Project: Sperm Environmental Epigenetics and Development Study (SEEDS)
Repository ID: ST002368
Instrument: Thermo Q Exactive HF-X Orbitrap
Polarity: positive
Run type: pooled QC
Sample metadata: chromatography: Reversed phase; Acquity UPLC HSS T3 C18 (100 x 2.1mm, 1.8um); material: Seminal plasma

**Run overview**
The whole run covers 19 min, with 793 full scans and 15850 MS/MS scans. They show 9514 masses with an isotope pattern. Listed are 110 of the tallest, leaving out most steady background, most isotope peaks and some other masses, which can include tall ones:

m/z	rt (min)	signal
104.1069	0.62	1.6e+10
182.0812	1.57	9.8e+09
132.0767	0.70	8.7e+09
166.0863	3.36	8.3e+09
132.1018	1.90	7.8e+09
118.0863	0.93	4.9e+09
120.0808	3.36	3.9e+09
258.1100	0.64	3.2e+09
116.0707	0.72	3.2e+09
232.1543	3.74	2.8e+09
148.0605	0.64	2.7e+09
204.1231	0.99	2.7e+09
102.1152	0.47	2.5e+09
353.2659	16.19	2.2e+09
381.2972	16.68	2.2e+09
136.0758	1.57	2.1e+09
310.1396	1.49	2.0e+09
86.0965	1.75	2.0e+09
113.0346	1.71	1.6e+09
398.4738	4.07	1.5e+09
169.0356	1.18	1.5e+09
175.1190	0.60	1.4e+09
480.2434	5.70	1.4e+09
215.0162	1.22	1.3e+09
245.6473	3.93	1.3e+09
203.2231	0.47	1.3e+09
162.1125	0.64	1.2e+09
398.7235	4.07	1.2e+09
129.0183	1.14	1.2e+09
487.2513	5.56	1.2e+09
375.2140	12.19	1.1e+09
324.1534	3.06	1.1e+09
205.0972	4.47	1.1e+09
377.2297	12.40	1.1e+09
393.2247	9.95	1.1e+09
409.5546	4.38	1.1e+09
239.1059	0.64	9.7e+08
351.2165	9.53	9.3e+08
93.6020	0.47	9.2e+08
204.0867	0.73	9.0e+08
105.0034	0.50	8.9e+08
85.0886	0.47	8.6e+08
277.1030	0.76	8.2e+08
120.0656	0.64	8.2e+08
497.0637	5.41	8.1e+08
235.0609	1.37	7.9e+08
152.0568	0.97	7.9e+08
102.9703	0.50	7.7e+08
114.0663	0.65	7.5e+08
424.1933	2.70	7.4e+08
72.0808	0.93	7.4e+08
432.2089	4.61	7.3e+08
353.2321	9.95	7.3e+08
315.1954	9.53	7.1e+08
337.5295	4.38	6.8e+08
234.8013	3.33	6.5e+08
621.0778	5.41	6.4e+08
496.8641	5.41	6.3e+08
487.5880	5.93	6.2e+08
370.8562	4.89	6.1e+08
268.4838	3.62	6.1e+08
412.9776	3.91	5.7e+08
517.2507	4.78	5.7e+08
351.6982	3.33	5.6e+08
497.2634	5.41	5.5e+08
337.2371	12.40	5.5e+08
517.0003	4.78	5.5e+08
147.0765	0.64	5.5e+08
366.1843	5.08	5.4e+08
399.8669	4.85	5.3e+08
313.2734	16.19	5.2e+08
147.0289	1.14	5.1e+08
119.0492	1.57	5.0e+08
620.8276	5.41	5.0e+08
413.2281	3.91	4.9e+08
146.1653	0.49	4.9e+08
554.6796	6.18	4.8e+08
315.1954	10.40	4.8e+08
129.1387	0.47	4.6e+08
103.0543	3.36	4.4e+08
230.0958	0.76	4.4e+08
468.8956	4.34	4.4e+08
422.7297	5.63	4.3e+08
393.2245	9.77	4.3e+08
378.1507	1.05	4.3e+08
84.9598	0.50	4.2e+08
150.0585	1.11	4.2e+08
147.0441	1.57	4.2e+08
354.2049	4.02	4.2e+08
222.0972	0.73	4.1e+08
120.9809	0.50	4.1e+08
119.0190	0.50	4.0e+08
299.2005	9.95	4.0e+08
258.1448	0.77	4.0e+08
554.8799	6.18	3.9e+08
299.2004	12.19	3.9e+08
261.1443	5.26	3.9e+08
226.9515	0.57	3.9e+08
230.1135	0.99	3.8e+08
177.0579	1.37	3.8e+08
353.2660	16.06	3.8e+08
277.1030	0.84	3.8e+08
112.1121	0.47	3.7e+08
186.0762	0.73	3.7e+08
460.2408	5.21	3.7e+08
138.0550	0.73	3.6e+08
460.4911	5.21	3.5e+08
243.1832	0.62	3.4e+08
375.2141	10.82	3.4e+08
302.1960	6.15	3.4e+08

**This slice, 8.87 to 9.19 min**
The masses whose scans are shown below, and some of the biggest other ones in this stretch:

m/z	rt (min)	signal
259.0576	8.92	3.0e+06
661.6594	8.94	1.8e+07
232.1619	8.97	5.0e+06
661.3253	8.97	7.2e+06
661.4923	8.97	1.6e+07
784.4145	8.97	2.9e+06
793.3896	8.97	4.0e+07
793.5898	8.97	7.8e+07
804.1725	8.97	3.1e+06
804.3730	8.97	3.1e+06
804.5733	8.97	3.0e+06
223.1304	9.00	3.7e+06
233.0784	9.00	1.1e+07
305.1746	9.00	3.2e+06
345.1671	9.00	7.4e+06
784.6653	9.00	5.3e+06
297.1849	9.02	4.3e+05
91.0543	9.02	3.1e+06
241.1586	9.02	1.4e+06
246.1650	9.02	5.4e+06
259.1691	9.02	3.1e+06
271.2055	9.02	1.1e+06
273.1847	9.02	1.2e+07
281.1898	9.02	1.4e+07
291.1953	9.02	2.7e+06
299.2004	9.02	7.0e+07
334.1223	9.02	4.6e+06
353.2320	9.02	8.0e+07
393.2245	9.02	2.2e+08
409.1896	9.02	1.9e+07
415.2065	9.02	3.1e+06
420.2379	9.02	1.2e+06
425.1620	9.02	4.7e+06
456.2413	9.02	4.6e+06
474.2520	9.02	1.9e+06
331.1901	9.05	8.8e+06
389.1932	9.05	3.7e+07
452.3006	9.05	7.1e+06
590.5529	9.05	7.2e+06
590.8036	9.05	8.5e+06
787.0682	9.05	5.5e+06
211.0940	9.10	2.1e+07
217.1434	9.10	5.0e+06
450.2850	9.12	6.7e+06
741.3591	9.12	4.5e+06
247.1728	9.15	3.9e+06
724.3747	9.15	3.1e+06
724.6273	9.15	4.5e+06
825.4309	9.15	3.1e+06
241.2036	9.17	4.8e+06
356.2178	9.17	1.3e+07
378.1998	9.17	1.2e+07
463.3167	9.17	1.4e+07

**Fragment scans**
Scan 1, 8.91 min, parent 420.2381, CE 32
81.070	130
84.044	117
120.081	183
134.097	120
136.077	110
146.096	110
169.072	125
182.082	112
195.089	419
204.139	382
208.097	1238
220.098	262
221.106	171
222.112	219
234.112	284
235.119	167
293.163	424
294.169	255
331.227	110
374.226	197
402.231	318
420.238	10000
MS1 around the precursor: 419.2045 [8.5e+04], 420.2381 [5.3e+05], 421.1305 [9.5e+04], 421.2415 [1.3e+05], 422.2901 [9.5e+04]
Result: Ion C23H34NO6+, likely [M+H]+ of C23H33NO6; structure open. Confidence 0.80.
Annotated peaks:
- 81.070 C6H9+
- 84.044 C4H6NO+
- 120.081 C8H10N+
- 134.097 C9H12N+
- 136.077 C8H10NO+
- 146.096 C10H12N+
- 169.072 C5H13O6+
- 182.082 C9H12NO3+
- 195.089 C10H13NO3+•
- 204.139 C13H18NO+
- 208.097 C11H14NO3+
- 220.098 C12H14NO3+
- 221.106 C12H15NO3+•
- 222.112 C12H16NO3+
- 234.112 C13H16NO3+
- 293.163 C16H23NO4+•
- 294.169 C16H24NO4+
- 331.227 C21H31O3+
- 420.238 precursor

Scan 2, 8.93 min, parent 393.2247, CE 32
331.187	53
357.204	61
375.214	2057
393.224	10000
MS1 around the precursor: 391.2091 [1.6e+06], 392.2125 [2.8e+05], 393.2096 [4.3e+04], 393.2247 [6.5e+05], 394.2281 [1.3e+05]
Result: The ion is C20H34NaO6+. Confidence 0.96.
Possible structures for C20H34O6 [M+Na]+ (probability):
- 6-keto-PGF1a, CCCCCC(O)C=CC1C(O)CC(O)C1CC(=O)CCCCC(=O)O 0.36
- grayanotoxin III, CC1(O)CC23CC(O)C4(O)C(CC(O)C4(C)C)C(C)(O)C2CCC1C3O 0.06
- CC1(O)CC23CC1CCC2C(C)(O)C1CC(O)C(C)(C)C1(O)C(O)C3O 0.06
- none of these 0.52
Annotated peaks:
- 375.214 C20H32NaO5+
- 393.224 precursor

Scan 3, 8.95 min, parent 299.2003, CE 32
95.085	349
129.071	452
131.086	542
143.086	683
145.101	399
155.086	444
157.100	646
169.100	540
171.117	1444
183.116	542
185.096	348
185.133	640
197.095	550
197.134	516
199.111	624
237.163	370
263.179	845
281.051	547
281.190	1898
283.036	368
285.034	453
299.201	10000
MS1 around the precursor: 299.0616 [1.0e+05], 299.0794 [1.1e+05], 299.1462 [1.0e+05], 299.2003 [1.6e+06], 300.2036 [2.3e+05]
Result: The ion is C20H27O2+. Confidence 1.00.
Annotated peaks:
- 95.085 C7H11+
- 129.071 C10H9+
- 131.086 C10H11+
- 143.086 C11H11+
- 145.101 C11H13+
- 155.086 C12H11+
- 157.100 C12H13+
- 171.117 C13H15+
- 185.096 C13H13O+
- 185.133 C14H17+
- 197.095 C14H13O+
- 199.111 C14H15O+
- 237.163 C18H21+
- 263.179 C20H23+
- 281.190 C20H25O+
- 299.201 precursor

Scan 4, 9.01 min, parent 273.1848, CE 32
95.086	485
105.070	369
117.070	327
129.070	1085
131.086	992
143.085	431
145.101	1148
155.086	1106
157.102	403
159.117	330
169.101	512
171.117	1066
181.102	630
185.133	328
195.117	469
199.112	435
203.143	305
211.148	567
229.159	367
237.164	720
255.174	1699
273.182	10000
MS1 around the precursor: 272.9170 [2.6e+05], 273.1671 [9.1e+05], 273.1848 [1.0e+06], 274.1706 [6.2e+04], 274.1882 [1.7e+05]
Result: Neutral losses: H2O to 255.174, 2 H2O to 237.164. Tentative formulas, best first: C18H25O2+ 0.97. Under C18H25O2+: peaks explained: 255.174 C18H23O+, 237.164 C18H21+, 229.159 C16H21O+, 211.148 C16H19+, 203.143 C14H19O+, 199.112 C14H15O+, 195.117 C15H15+, 185.133 C14H17+, 171.117 C13H15+, 169.101 C13H13+, 159.117 C12H15+, 157.102 C12H13+, 155.086 C12H11+, 145.101 C11H13+, 143.085 C11H11+, 131.086 C10H11+, 129.070 C10H9+, 117.070 C9H9+, 105.070 C8H9+, 95.086 C7H11+. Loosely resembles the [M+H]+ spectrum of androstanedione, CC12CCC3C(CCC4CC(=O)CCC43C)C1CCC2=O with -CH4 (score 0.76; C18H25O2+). The spectrum may be mixed.

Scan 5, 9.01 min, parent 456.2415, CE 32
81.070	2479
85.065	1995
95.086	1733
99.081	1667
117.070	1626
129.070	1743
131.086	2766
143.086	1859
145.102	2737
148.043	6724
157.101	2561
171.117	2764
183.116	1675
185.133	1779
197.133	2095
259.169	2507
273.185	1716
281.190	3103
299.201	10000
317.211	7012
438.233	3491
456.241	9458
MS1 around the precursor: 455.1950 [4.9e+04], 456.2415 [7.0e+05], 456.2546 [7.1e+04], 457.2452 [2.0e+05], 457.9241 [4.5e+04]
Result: The ion is C23H38NO6S+. Confidence 0.99.
Annotated peaks:
- 81.070 C6H9+
- 85.065 C5H9O+
- 95.086 C7H11+
- 99.081 C6H11O+
- 117.070 C9H9+
- 129.070 C10H9+
- 131.086 C10H11+
- 143.086 C11H11+
- 145.102 C11H13+
- 148.043 C5H10NO2S+
- 157.101 C12H13+
- 171.117 C13H15+
- 183.116 C14H15+
- 185.133 C14H17+
- 197.133 C15H17+
- 259.169 C17H23O2+
- 273.185 C18H25O2+
- 281.190 C20H25O+
- 299.201 C20H27O2+
- 317.211 C20H29O3+
- 438.233 C23H36NO5S+
- 456.241 precursor

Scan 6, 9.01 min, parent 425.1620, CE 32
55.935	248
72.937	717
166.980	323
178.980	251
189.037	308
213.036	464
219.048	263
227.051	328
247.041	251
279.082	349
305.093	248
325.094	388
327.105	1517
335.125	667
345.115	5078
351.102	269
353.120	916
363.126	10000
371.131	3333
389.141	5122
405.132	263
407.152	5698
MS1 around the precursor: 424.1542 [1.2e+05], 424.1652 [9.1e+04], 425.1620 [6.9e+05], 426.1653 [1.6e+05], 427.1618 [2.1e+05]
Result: Neutral losses: H2O to 407.152, 2 H2O to 389.141, 3 H2O to 371.131.

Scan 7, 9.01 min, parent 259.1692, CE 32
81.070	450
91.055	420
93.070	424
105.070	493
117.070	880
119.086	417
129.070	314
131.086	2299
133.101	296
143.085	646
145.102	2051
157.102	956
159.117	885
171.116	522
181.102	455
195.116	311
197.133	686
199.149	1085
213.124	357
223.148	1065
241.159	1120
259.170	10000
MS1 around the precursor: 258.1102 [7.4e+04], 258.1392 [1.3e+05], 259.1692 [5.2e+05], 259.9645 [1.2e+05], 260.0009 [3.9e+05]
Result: Comes out with scan 5, whose fragments include this mass, so it may be a piece formed before the scan. Without that clue: The ion is C17H23O2+. Confidence 1.00.
Annotated peaks:
- 81.070 C6H9+
- 91.055 C7H7+
- 93.070 C7H9+
- 105.070 C8H9+
- 117.070 C9H9+
- 119.086 C9H11+
- 129.070 C10H9+
- 131.086 C10H11+
- 133.101 C10H13+
- 143.085 C11H11+
- 145.102 C11H13+
- 157.102 C12H13+
- 159.117 C12H15+
- 171.116 C13H15+
- 181.102 C14H13+
- 195.116 C15H15+
- 197.133 C15H17+
- 199.149 C15H19+
- 223.148 C17H19+
- 241.159 C17H21O+
- 259.170 precursor

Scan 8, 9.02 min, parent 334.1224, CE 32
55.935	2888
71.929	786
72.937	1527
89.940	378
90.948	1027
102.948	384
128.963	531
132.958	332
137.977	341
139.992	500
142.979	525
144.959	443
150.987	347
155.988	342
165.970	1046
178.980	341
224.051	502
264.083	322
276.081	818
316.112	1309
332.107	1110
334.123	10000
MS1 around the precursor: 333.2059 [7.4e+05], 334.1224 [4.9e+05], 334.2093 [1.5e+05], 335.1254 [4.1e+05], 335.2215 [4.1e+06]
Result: Neutral losses: H2O to 316.112.

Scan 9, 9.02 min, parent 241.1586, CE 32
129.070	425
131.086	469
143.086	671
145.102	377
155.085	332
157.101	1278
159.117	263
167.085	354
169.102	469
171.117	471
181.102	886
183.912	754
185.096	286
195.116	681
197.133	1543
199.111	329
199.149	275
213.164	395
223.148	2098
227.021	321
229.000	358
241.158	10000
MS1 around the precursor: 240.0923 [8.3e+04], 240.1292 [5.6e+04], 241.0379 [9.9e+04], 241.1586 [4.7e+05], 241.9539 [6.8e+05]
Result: The ion is C17H21O+. Confidence 0.99.
Annotated peaks:
- 129.070 C10H9+
- 131.086 C10H11+
- 143.086 C11H11+
- 155.085 C12H11+
- 157.101 C12H13+
- 159.117 C12H15+
- 167.085 C13H11+
- 169.102 C13H13+
- 171.117 C13H15+
- 181.102 C14H13+
- 185.096 C13H13O+
- 195.116 C15H15+
- 197.133 C15H17+
- 199.149 C15H19+
- 213.164 C16H21+
- 223.148 C17H19+
- 241.158 precursor

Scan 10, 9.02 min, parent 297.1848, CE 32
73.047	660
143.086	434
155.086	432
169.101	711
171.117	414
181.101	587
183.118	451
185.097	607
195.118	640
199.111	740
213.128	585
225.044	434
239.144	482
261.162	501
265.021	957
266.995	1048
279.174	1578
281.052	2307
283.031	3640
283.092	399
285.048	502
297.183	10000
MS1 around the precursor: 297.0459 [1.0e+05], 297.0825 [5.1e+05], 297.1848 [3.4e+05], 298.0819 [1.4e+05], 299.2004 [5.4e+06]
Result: Neutral losses: H2O to 279.174. Fragments with one fitting formula: 171.117 C13H15+, 169.101 C13H13+, 155.086 C12H11+, 143.086 C11H11+. The spectrum may be mixed.

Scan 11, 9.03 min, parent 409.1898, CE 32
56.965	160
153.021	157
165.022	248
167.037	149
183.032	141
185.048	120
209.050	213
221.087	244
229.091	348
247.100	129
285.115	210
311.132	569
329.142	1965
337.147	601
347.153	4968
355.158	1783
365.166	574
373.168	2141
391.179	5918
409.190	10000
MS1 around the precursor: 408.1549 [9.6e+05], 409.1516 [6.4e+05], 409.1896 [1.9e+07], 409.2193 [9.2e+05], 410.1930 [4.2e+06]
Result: Reads as metal adduct ion. Confidence 0.63.

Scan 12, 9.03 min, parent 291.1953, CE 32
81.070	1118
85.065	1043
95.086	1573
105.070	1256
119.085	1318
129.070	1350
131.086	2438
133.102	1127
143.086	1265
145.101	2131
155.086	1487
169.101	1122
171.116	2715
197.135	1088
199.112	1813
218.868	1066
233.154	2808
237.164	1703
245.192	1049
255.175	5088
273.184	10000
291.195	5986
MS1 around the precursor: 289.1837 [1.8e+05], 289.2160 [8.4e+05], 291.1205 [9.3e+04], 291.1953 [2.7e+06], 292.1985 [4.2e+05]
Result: The ion is C18H27O3+. Confidence 1.00.
Possible structures (probability):
- Ecklonialactone A, CCC1OC(=O)CCCCC=CCC=CC2C1CC1OC12 as [M+H]+ 0.33
- CCC(O)C=CC1CCC(=O)C1CC=CCCCCC(=O)O as [M+H-H2O]+ 0.05
- none of these 0.62
Annotated peaks:
- 81.070 C6H9+
- 85.065 C5H9O+
- 95.086 C7H11+
- 105.070 C8H9+
- 119.085 C9H11+
- 129.070 C10H9+
- 131.086 C10H11+
- 133.102 C10H13+
- 143.086 C11H11+
- 145.101 C11H13+
- 155.086 C12H11+
- 171.116 C13H15+
- 233.154 C15H21O2+
- 237.164 C18H21+
- 255.175 C18H23O+
- 273.184 C18H25O2+
- 291.195 precursor

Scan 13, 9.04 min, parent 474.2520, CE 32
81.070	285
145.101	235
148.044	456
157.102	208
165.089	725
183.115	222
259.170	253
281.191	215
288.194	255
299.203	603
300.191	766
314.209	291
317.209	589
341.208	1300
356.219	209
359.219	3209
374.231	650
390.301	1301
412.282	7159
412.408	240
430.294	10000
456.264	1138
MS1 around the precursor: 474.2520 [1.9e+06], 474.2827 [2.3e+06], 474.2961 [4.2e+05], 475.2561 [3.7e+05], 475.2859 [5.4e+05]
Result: The ion is C23H40NO7S+. This scan alone may not settle the call. The spectrum may be mixed.

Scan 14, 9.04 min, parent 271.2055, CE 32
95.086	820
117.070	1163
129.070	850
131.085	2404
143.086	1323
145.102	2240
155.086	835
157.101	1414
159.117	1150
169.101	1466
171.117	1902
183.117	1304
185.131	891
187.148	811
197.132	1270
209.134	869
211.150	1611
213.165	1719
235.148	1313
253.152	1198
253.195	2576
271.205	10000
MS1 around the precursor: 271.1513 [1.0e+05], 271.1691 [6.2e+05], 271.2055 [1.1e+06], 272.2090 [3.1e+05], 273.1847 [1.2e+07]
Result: The ion is C19H27O+. Confidence 1.00.
Annotated peaks:
- 95.086 C7H11+
- 117.070 C9H9+
- 129.070 C10H9+
- 131.085 C10H11+
- 143.086 C11H11+
- 145.102 C11H13+
- 155.086 C12H11+
- 157.101 C12H13+
- 159.117 C12H15+
- 169.101 C13H13+
- 171.117 C13H15+
- 183.117 C14H15+
- 187.148 C14H19+
- 197.132 C15H17+
- 209.134 C16H17+
- 213.165 C16H21+
- 253.195 C19H25+
- 271.205 precursor

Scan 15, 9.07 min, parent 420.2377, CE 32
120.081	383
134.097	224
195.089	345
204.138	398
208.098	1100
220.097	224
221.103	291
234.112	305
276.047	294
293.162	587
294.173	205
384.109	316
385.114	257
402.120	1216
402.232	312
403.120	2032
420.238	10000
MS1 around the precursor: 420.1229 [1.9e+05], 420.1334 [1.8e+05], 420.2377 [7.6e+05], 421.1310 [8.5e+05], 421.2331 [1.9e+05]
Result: Best ion formula, uncertain: C23H34NO6+.

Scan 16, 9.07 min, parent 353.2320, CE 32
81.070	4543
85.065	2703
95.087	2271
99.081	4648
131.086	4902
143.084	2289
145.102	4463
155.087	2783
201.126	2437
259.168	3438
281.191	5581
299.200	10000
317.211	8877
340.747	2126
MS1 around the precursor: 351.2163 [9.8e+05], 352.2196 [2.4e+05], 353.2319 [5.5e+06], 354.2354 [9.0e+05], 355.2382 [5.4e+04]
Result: Ion C20H33O5+, likely [M+H]+ of C20H32O5; structure open. Confidence 0.89.
Annotated peaks:
- 81.070 C6H9+
- 85.065 C5H9O+
- 99.081 C6H11O+
- 131.086 C10H11+
- 145.102 C11H13+
- 281.191 C20H25O+
- 299.200 C20H27O2+
- 317.211 C20H29O3+

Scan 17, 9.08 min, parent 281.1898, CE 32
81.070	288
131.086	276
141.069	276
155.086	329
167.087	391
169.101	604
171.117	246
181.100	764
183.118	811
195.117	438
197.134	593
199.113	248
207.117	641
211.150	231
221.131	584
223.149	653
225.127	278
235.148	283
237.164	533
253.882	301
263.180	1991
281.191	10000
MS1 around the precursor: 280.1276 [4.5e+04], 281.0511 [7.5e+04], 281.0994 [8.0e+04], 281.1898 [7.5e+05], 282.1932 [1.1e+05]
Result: The ion is C20H25O+. Confidence 0.99.
Annotated peaks:
- 81.070 C6H9+
- 131.086 C10H11+
- 141.069 C11H9+
- 155.086 C12H11+
- 169.101 C13H13+
- 171.117 C13H15+
- 183.118 C14H15+
- 195.117 C15H15+
- 207.117 C16H15+
- 223.149 C17H19+
- 225.127 C16H17O+
- 235.148 C18H19+
- 237.164 C18H21+
- 263.180 C20H23+
- 281.191 precursor

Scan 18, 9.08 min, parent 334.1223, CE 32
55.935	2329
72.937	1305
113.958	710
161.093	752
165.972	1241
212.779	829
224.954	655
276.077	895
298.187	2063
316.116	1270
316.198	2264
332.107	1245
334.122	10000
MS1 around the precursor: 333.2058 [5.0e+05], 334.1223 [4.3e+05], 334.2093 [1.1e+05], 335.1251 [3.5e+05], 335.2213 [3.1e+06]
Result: Probably not a sample metabolite as such: iron adduct ion, FeC17H26O3+. This scan alone may not settle the call. Confidence 0.87.

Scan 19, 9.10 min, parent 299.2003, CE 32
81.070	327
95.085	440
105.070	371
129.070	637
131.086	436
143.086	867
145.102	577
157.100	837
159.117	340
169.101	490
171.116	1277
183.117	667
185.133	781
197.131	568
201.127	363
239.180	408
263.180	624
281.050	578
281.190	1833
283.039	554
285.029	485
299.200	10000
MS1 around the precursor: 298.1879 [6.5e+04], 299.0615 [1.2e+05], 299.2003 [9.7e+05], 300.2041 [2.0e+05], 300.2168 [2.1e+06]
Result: The ion is C20H27O2+. Confidence 1.00.
Possible structures for C20H30O4 [M+H-2H2O]+ (probability):
- Prostaglandin J2, CCCCCC(O)C=CC1C(=O)C=CC1CC=CCCCC(=O)O 0.12
- none of these 0.88
Annotated peaks:
- 81.070 C6H9+
- 95.085 C7H11+
- 105.070 C8H9+
- 129.070 C10H9+
- 131.086 C10H11+
- 143.086 C11H11+
- 145.102 C11H13+
- 159.117 C12H15+
- 169.101 C13H13+
- 183.117 C14H15+
- 185.133 C14H17+
- 201.127 C14H17O+
- 239.180 C18H23+
- 263.180 C20H23+
- 281.190 C20H25O+
- 299.200 precursor

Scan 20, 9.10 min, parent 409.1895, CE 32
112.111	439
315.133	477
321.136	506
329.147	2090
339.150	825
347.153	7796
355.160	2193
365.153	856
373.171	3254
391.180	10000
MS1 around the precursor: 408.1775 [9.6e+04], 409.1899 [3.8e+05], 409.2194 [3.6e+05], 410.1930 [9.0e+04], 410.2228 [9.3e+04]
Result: Reads as metal adduct ion. Confidence 0.63.

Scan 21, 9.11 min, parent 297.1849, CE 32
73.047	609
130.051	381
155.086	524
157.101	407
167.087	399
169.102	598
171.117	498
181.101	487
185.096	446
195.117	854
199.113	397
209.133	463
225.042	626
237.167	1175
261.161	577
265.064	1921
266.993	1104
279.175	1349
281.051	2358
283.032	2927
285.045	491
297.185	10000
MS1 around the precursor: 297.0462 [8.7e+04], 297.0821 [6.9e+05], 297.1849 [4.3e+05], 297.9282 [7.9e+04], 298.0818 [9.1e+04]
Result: Best ion formula, uncertain: C20H25O2+. The spectrum may be mixed.

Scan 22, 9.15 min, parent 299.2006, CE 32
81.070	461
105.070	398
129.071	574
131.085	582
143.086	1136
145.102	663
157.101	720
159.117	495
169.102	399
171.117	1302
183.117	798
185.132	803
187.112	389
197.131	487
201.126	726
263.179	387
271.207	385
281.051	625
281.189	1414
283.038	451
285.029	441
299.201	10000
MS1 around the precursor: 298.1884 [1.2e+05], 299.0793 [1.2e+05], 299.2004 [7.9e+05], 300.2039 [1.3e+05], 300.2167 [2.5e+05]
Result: The ion is C20H27O2+. Confidence 1.00.
Possible structures for C20H30O4 [M+H-2H2O]+ (probability):
- Prostaglandin J2, CCCCCC(O)C=CC1C(=O)C=CC1CC=CCCCC(=O)O 0.12
- none of these 0.88
Annotated peaks:
- 81.070 C6H9+
- 105.070 C8H9+
- 129.071 C10H9+
- 131.085 C10H11+
- 143.086 C11H11+
- 145.102 C11H13+
- 157.101 C12H13+
- 159.117 C12H15+
- 169.102 C13H13+
- 171.117 C13H15+
- 183.117 C14H15+
- 185.132 C14H17+
- 187.112 C13H15O+
- 263.179 C20H23+
- 271.207 C19H27O+
- 281.189 C20H25O+
- 299.201 precursor

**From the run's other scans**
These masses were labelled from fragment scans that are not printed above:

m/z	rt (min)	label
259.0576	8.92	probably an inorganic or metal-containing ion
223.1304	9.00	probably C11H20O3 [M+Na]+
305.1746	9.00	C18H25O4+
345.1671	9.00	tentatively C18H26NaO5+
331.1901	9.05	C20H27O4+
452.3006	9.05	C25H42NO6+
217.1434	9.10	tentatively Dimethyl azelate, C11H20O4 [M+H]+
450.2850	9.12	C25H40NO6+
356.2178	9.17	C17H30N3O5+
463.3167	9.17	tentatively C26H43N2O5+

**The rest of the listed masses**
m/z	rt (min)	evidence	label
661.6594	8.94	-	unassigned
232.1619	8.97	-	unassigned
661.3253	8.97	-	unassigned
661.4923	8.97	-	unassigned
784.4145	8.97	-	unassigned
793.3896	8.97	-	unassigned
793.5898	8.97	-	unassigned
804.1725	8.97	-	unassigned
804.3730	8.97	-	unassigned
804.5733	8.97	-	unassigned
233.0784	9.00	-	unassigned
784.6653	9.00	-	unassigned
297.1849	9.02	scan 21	tentatively C20H25O2+ (the spectrum may be mixed)
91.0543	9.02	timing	probably an in-source fragment of the molecule that gives 259.1691 (C17H23O2+)
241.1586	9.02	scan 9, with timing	C17H21O+, probably an in-source fragment of the molecule that gives 259.1691 (C17H23O2+)
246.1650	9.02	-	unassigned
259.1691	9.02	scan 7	C17H23O2+
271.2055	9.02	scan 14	C19H27O+
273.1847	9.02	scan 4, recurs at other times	unassigned (perhaps background, or a peak's tail)
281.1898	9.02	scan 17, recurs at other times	C20H25O+ (perhaps background, or a peak's tail)
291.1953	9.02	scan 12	C18H27O3+
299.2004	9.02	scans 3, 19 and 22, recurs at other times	C20H27O2+ (perhaps background, or a peak's tail)
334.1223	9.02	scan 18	probably an iron adduct ion
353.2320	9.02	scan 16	probably C20H32O5 [M+H]+
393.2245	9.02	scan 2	C20H34NaO6+
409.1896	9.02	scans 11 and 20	probably a metal adduct ion
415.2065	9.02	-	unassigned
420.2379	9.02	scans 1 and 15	probably C23H33NO6 [M+H]+
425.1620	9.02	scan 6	unassigned
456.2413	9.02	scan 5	C23H38NO6S+
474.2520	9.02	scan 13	probably C23H40NO7S+ (the spectrum may be mixed)
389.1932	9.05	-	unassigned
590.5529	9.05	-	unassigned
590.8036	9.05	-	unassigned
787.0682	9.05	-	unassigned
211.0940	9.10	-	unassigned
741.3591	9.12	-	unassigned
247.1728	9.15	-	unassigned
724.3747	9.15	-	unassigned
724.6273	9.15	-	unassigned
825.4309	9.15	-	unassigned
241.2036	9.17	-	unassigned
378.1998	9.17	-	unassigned